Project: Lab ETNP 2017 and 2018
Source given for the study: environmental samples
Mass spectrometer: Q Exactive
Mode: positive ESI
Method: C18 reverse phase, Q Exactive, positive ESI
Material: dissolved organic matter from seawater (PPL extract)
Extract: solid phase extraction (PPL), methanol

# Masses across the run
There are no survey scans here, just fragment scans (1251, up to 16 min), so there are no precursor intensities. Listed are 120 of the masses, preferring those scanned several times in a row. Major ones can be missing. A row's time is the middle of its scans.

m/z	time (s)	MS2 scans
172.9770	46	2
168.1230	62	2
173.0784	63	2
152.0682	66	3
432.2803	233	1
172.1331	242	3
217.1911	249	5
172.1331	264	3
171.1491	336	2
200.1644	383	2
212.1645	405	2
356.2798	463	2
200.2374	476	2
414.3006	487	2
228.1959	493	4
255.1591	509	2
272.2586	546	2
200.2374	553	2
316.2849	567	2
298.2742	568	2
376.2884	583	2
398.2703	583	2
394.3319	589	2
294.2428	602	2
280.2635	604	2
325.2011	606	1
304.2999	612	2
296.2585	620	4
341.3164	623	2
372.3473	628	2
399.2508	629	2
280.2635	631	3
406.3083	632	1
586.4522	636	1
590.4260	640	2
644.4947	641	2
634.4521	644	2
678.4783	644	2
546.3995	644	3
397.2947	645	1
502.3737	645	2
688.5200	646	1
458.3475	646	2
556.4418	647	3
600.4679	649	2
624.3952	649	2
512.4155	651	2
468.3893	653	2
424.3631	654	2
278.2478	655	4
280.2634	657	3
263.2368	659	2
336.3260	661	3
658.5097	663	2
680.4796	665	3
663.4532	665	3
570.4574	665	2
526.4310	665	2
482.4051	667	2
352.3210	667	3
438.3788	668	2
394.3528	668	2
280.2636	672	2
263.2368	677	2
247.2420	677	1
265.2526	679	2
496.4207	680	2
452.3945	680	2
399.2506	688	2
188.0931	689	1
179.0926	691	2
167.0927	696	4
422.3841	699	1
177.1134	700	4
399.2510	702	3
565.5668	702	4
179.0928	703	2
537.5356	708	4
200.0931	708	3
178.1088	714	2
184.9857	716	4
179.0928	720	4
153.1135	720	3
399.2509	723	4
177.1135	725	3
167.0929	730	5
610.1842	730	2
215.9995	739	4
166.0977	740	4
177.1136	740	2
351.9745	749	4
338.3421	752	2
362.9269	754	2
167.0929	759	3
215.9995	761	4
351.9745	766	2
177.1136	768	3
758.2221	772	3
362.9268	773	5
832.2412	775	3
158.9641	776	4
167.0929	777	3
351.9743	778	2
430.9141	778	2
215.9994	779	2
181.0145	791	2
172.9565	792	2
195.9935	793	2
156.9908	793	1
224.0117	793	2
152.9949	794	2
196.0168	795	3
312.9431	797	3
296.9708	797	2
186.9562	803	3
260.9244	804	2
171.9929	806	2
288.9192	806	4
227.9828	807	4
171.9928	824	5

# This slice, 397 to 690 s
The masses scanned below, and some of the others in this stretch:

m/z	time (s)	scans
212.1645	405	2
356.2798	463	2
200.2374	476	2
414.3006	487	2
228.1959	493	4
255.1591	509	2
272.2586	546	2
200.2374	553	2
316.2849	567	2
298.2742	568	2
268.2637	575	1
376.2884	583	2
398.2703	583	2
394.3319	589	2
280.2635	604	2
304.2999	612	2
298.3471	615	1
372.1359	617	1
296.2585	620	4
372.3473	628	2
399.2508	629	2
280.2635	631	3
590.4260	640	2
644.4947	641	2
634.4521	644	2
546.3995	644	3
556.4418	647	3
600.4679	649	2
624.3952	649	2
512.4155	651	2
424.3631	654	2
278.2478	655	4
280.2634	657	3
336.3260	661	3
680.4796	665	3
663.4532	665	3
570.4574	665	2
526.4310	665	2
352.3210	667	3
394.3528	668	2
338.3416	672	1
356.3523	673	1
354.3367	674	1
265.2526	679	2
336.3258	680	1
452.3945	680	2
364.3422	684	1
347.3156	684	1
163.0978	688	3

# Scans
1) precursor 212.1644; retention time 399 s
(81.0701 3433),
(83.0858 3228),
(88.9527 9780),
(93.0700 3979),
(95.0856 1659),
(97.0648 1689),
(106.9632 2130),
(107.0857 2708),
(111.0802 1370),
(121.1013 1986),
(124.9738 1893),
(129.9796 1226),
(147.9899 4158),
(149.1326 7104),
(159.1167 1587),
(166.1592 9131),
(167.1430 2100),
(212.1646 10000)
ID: The ion is C12H22NO2+. Estimated probability 1.00.
Peak formulas, by exact mass: 212.1646 C12H22NO2+ (precursor) | 167.1430 C11H19O+ | 166.1592 C11H20N+ | 159.1167 C12H15+ | 149.1326 C11H17+ | 121.1013 C9H13+ | 111.0802 C7H11O+ | 107.0857 C8H11+ | 97.0648 C6H9O+ | 95.0856 C7H11+ | 93.0700 C7H9+ | 83.0858 C6H11+ | 81.0701 C6H9+
Structure candidates, most likely first: azacyclotridecane-2,13-dione, O=C1CCCCCCCCCCC(=O)N1 as [M+H]+: 16% | 12-amino-12-oxododecanoic acid, NC(=O)CCCCCCCCCCC(=O)O as [M+H-H2O]+ (in silico): 9% | none of these: 75%

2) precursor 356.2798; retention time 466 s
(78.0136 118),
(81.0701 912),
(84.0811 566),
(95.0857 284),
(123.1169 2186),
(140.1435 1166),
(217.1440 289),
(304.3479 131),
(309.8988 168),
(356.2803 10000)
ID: The ion is C20H38NO4+. Estimated probability 1.00. Likely class: Fatty Acyls.
Peak formulas, by exact mass: 356.2803 C20H38NO4+ (precursor) | 217.1440 C11H21O4+ | 140.1435 C9H18N+ | 123.1169 C9H15+ | 95.0857 C7H11+ | 84.0811 C5H10N+ | 81.0701 C6H9+

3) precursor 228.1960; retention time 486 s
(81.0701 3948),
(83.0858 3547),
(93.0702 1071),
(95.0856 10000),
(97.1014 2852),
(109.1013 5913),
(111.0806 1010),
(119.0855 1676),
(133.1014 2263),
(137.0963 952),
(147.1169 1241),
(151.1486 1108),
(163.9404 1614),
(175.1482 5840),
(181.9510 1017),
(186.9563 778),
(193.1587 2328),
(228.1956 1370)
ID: The ion is C13H26NO2+. Estimated probability 1.00. Likely class: Fatty Acyls.
Peak formulas, by exact mass: 228.1956 C13H26NO2+ (precursor) | 193.1587 C13H21O+ | 175.1482 C13H19+ | 151.1486 C11H19+ | 147.1169 C11H15+ | 133.1014 C10H13+ | 119.0855 C9H11+ | 111.0806 C7H11O+ | 109.1013 C8H13+ | 97.1014 C7H13+ | 95.0856 C7H11+ | 93.0702 C7H9+ | 83.0858 C6H11+ | 81.0701 C6H9+

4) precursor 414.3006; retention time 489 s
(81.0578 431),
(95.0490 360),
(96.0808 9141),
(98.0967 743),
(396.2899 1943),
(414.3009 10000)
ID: Likely formula C26H39NO3 ([M+H]+, ion C26H40NO3+). Estimated probability 0.71.
Peak formulas, by exact mass: 414.3009 C26H40NO3+ (precursor) | 396.2899 C26H38NO2+ | 98.0967 C6H12N+ | 96.0808 C6H10N+
Structure candidates for C26H39NO3 [M+H]+, most likely first: CC1C2CCC3(O)C(CC4C3CC(=O)C3CC(=O)CCC34C)C2CN2CCCCC12: 31% | CC1=C2CC3C(CC=C4CC(O)CCC43O)C2CCC12OC1CC(C)CNC1C2C: 10% | CC=C(OC)C(=CC)C(c1ccc(C)cc1)C1CCN(CC(C)(C)C(=O)OC)CC1: 3% | none of these: 56%

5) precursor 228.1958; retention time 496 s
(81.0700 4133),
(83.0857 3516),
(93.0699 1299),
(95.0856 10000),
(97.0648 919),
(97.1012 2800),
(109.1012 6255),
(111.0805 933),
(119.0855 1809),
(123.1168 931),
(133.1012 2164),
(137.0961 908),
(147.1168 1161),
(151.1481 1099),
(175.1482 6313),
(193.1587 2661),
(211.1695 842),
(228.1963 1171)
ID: The ion is C13H26NO2+. Estimated probability 1.00. Likely class: Fatty Acyls.
Peak formulas, by exact mass: 228.1963 C13H26NO2+ (precursor) | 211.1695 C13H23O2+ | 193.1587 C13H21O+ | 175.1482 C13H19+ | 151.1481 C11H19+ | 147.1168 C11H15+ | 133.1012 C10H13+ | 123.1168 C9H15+ | 119.0855 C9H11+ | 111.0805 C7H11O+ | 109.1012 C8H13+ | 97.1012 C7H13+ | 97.0648 C6H9O+ | 95.0856 C7H11+ | 93.0699 C7H9+ | 83.0857 C6H11+ | 81.0700 C6H9+

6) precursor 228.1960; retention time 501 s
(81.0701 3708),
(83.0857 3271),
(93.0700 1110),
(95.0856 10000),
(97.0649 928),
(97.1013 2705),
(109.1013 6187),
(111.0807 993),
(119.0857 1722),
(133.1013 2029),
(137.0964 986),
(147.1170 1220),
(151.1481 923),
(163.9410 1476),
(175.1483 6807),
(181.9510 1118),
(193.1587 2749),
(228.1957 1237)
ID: The ion is C13H26NO2+. Estimated probability 1.00. Likely class: Fatty Acyls.
Peak formulas, by exact mass: 228.1957 C13H26NO2+ (precursor) | 193.1587 C13H21O+ | 175.1483 C13H19+ | 151.1481 C11H19+ | 147.1170 C11H15+ | 133.1013 C10H13+ | 119.0857 C9H11+ | 111.0807 C7H11O+ | 109.1013 C8H13+ | 97.1013 C7H13+ | 97.0649 C6H9O+ | 95.0856 C7H11+ | 93.0700 C7H9+ | 83.0857 C6H11+ | 81.0701 C6H9+

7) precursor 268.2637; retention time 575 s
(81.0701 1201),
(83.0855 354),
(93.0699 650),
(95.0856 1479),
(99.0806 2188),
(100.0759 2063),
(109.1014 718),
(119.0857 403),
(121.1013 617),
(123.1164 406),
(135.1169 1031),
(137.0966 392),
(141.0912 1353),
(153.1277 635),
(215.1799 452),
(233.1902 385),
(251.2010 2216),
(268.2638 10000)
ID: Ion formula probably C17H34NO+. Estimated probability 0.65.
Peak formulas, by exact mass: 268.2638 C17H34NO+ (precursor) | 153.1277 C10H17O+ | 137.0966 C9H13O+ | 135.1169 C10H15+ | 123.1164 C9H15+ | 121.1013 C9H13+ | 119.0857 C9H11+ | 109.1014 C8H13+ | 100.0759 C5H10NO+ | 99.0806 C6H11O+ | 95.0856 C7H11+ | 93.0699 C7H9+ | 83.0855 C6H11+ | 81.0701 C6H9+

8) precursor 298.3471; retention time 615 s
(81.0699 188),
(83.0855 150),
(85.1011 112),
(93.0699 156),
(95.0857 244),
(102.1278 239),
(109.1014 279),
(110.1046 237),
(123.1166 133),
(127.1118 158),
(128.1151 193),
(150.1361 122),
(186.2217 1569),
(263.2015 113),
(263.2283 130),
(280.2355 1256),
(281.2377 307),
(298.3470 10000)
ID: The ion is C20H44N+.

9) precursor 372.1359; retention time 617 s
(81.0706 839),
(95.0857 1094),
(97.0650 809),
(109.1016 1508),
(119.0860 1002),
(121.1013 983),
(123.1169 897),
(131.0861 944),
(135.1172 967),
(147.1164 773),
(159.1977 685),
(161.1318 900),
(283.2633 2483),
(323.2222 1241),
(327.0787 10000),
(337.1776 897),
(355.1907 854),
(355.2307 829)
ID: Neutral losses: C2H7N to 327.0787. Small ions: 147.1164 C11H15+, 135.1172 C10H15+, 131.0861 C10H11+, 123.1169 C9H15+, 121.1013 C9H13+, 119.0860 C9H11+, 109.1016 C8H13+, 97.0650 C6H9O+, 95.0857 C7H11+. Tentative formulas, best first: C20H23NO4P+, score 0.14. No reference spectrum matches.

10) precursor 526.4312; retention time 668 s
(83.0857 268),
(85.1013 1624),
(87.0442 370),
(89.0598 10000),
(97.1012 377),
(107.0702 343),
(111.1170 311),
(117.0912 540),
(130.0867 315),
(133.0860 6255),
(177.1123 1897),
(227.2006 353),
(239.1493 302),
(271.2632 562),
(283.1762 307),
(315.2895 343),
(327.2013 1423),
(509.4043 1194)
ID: Likely formula C27H56O8 ([M+NH4]+, ion C27H60NO8+). Estimated probability 0.96. Likely class: Organooxygen compounds.
Peak formulas, by exact mass: 509.4043 C27H57O8+ | 327.2013 C14H31O8+ | 271.2632 C17H35O2+ | 117.0912 C6H13O2+ | 85.1013 C6H13+
Structure candidates for C27H56O8 [M+NH4]+, most likely first: CCCCCCCCCCCCCOCCOCCOCCOCCOCCOCCOCCO: 19% | CCCCCCCCCCCC(C)OCCOCCOCCOCCOCCOCCOCCO (in silico): 10% | none of these: 71%

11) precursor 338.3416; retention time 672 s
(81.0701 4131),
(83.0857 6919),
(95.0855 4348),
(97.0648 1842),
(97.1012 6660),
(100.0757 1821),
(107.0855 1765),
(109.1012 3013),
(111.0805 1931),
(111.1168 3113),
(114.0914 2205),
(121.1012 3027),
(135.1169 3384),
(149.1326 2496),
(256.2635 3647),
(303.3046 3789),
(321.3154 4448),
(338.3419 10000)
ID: The ion is C22H44NO+. Estimated probability 1.00. Likely class: Fatty Acyls.
Peak formulas, by exact mass: 338.3419 C22H44NO+ (precursor) | 321.3154 C22H41O+ | 303.3046 C22H39+ | 256.2635 C16H34NO+ | 149.1326 C11H17+ | 135.1169 C10H15+ | 121.1012 C9H13+ | 114.0914 C6H12NO+ | 111.1168 C8H15+ | 111.0805 C7H11O+ | 109.1012 C8H13+ | 107.0855 C8H11+ | 100.0757 C5H10NO+ | 97.1012 C7H13+ | 97.0648 C6H9O+ | 95.0855 C7H11+ | 83.0857 C6H11+ | 81.0701 C6H9+

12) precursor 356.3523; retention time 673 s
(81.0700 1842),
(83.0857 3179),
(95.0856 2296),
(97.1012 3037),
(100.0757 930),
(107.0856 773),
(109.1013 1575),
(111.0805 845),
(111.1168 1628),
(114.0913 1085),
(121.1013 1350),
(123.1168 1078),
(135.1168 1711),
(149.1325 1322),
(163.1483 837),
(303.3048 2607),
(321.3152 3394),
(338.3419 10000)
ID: The ion is C22H46NO2+. Estimated probability 1.00. Likely class: Fatty Acyls.
Peak formulas, by exact mass: 338.3419 C22H44NO+ | 321.3152 C22H41O+ | 303.3048 C22H39+ | 163.1483 C12H19+ | 149.1325 C11H17+ | 135.1168 C10H15+ | 123.1168 C9H15+ | 121.1013 C9H13+ | 114.0913 C6H12NO+ | 111.1168 C8H15+ | 111.0805 C7H11O+ | 109.1013 C8H13+ | 107.0856 C8H11+ | 100.0757 C5H10NO+ | 97.1012 C7H13+ | 95.0856 C7H11+ | 83.0857 C6H11+ | 81.0700 C6H9+

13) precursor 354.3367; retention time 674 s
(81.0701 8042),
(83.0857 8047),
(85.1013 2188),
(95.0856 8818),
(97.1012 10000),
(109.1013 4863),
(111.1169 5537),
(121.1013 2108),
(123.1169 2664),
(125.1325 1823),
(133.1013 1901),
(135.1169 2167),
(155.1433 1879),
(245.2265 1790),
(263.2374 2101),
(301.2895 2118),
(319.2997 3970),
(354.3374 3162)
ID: The ion is C22H44NO2+. Estimated probability 0.96.
Peak formulas, by exact mass: 354.3374 C22H44NO2+ (precursor) | 319.2997 C22H39O+ | 301.2895 C22H37+ | 155.1433 C10H19O+ | 135.1169 C10H15+ | 133.1013 C10H13+ | 125.1325 C9H17+ | 123.1169 C9H15+ | 121.1013 C9H13+ | 111.1169 C8H15+ | 109.1013 C8H13+ | 97.1012 C7H13+ | 95.0856 C7H11+ | 85.1013 C6H13+ | 83.0857 C6H11+ | 81.0701 C6H9+

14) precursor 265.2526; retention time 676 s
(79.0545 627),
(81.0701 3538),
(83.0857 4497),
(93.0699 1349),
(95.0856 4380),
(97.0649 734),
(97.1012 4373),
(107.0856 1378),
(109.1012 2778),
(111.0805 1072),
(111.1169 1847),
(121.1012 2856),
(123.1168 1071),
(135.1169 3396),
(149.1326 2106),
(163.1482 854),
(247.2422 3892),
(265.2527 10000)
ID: The ion is C18H33O+. Estimated probability 1.00. Likely class: Fatty Acyls.
Peak formulas, by exact mass: 265.2527 C18H33O+ (precursor) | 247.2422 C18H31+ | 163.1482 C12H19+ | 149.1326 C11H17+ | 135.1169 C10H15+ | 123.1168 C9H15+ | 121.1012 C9H13+ | 111.1169 C8H15+ | 111.0805 C7H11O+ | 109.1012 C8H13+ | 107.0856 C8H11+ | 97.1012 C7H13+ | 97.0649 C6H9O+ | 95.0856 C7H11+ | 93.0699 C7H9+ | 83.0857 C6H11+ | 81.0701 C6H9+ | 79.0545 C6H7+

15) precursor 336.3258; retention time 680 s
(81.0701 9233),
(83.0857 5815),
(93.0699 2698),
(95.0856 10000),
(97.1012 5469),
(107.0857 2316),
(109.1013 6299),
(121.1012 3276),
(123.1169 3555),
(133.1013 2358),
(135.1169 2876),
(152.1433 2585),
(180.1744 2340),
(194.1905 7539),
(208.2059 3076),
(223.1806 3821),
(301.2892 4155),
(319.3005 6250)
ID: The ion is C22H42NO+. Estimated probability 0.97.
Peak formulas, by exact mass: 319.3005 C22H39O+ | 301.2892 C22H37+ | 208.2059 C14H26N+ | 194.1905 C13H24N+ | 180.1744 C12H22N+ | 152.1433 C10H18N+ | 135.1169 C10H15+ | 133.1013 C10H13+ | 123.1169 C9H15+ | 121.1012 C9H13+ | 109.1013 C8H13+ | 107.0857 C8H11+ | 97.1012 C7H13+ | 95.0856 C7H11+ | 93.0699 C7H9+ | 83.0857 C6H11+ | 81.0701 C6H9+

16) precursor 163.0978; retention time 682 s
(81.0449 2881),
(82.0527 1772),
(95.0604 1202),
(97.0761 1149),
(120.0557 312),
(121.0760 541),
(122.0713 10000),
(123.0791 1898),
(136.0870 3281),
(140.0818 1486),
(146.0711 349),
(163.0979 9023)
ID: The ion is C8H11N4+. Estimated probability 1.00.
Peak formulas, by exact mass: 163.0979 C8H11N4+ (precursor) | 136.0870 C7H10N3+ | 123.0791 C6H9N3+• | 122.0713 C6H8N3+ | 121.0760 C7H9N2+ | 97.0761 C5H9N2+ | 95.0604 C5H7N2+ | 81.0449 C4H5N2+

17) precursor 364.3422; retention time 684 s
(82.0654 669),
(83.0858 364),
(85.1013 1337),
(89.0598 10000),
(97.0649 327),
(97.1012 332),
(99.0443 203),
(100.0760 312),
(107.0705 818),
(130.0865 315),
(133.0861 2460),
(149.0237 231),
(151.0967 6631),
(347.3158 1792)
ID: Tentatively 2-[2-(2-tetradecoxyethoxy)ethoxy]ethanol, CCCCCCCCCCCCCCOCCOCCOCCO or a related isomer (C20H42O4, [M+NH4]+). Estimated probability 0.61. Likely class: Organooxygen compounds.
Peak formulas, by exact mass: 347.3158 C20H43O4+ | 151.0967 C6H15O4+ | 107.0705 C4H11O3+ | 85.1013 C6H13+

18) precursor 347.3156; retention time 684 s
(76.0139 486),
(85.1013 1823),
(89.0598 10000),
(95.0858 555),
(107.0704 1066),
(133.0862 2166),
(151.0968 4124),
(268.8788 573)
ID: Comes out with scan 17, and the two masses fit one molecule, C20H42O4, as [M+NH4]+ there and [M+H]+ here. So this ion is probably C20H43O4+.
Peak formulas, by exact mass: 151.0968 C6H15O4+ | 107.0704 C4H11O3+ | 95.0858 C7H11+ | 85.1013 C6H13+

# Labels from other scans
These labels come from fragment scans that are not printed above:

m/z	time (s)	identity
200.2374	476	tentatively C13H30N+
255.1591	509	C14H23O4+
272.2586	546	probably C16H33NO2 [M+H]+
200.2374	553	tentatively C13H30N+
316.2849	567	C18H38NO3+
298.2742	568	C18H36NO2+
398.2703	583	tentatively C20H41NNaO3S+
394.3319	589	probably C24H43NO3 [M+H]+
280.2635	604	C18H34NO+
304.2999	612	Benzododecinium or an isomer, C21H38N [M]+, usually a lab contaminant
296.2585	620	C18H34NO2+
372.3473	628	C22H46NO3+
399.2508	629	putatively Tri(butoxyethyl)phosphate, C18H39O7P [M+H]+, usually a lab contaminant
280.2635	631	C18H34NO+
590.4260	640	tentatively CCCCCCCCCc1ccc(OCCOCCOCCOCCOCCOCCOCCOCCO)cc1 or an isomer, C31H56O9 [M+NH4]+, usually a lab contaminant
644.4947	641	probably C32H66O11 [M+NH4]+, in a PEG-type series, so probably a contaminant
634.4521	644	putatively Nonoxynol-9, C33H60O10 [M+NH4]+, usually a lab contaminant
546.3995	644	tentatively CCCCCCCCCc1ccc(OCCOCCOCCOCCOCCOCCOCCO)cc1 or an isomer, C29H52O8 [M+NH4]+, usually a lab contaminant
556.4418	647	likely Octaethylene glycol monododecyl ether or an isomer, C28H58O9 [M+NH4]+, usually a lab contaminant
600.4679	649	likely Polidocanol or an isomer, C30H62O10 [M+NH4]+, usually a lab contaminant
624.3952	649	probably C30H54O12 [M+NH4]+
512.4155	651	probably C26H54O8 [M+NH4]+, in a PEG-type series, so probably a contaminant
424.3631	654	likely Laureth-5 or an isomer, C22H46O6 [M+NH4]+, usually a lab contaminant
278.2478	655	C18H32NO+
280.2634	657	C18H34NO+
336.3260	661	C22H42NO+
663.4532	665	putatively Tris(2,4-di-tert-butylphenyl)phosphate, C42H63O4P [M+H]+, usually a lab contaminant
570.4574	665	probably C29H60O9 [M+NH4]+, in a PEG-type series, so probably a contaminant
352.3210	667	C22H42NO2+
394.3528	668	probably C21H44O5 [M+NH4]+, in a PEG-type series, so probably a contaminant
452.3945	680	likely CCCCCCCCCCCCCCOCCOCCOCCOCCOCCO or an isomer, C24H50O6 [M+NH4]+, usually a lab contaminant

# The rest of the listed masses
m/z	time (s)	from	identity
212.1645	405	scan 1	C12H22NO2+
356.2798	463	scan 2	C20H38NO4+
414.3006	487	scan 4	probably C26H39NO3 [M+H]+
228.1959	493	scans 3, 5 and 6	C13H26NO2+
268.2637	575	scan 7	tentatively C17H34NO+
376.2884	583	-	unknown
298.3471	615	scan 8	probably C20H44N+
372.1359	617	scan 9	unknown
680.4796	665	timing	probably [M+NH4]+ of the molecule that gives 663.4532 (putatively Tris(2,4-di-tert-butylphenyl)phosphate), usually a lab contaminant
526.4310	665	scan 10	probably C27H56O8 [M+NH4]+, in a PEG-type series, so probably a contaminant
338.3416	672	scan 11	C22H44NO+
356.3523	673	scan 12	C22H46NO2+
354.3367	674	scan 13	C22H44NO2+
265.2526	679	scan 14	C18H33O+
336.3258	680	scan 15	C22H42NO+
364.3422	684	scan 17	tentatively 2-[2-(2-tetradecoxyethoxy)ethoxy]ethanol or an isomer, C20H42O4 [M+NH4]+, usually a lab contaminant
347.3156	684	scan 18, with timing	probably [M+H]+ of the molecule that gives 364.3422 (tentatively 2-[2-(2-tetradecoxyethoxy)ethoxy]ethanol or an isomer), usually a lab contaminant
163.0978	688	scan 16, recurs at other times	C8H11N4+ (perhaps background, or a peak's tail)

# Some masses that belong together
- At 665 s, 2 masses probably come from one molecule, putatively Tris(2,4-di-tert-butylphenyl)phosphate (C42H63O4P), usually a lab contaminant: 663.4532 [M+H]+ and 680.4796 [M+NH4]+.
- At 684 s, 2 masses probably come from one molecule, tentatively 2-[2-(2-tetradecoxyethoxy)ethoxy]ethanol or an isomer (C20H42O4), usually a lab contaminant: 364.3422 [M+NH4]+ and 347.3156 [M+H]+.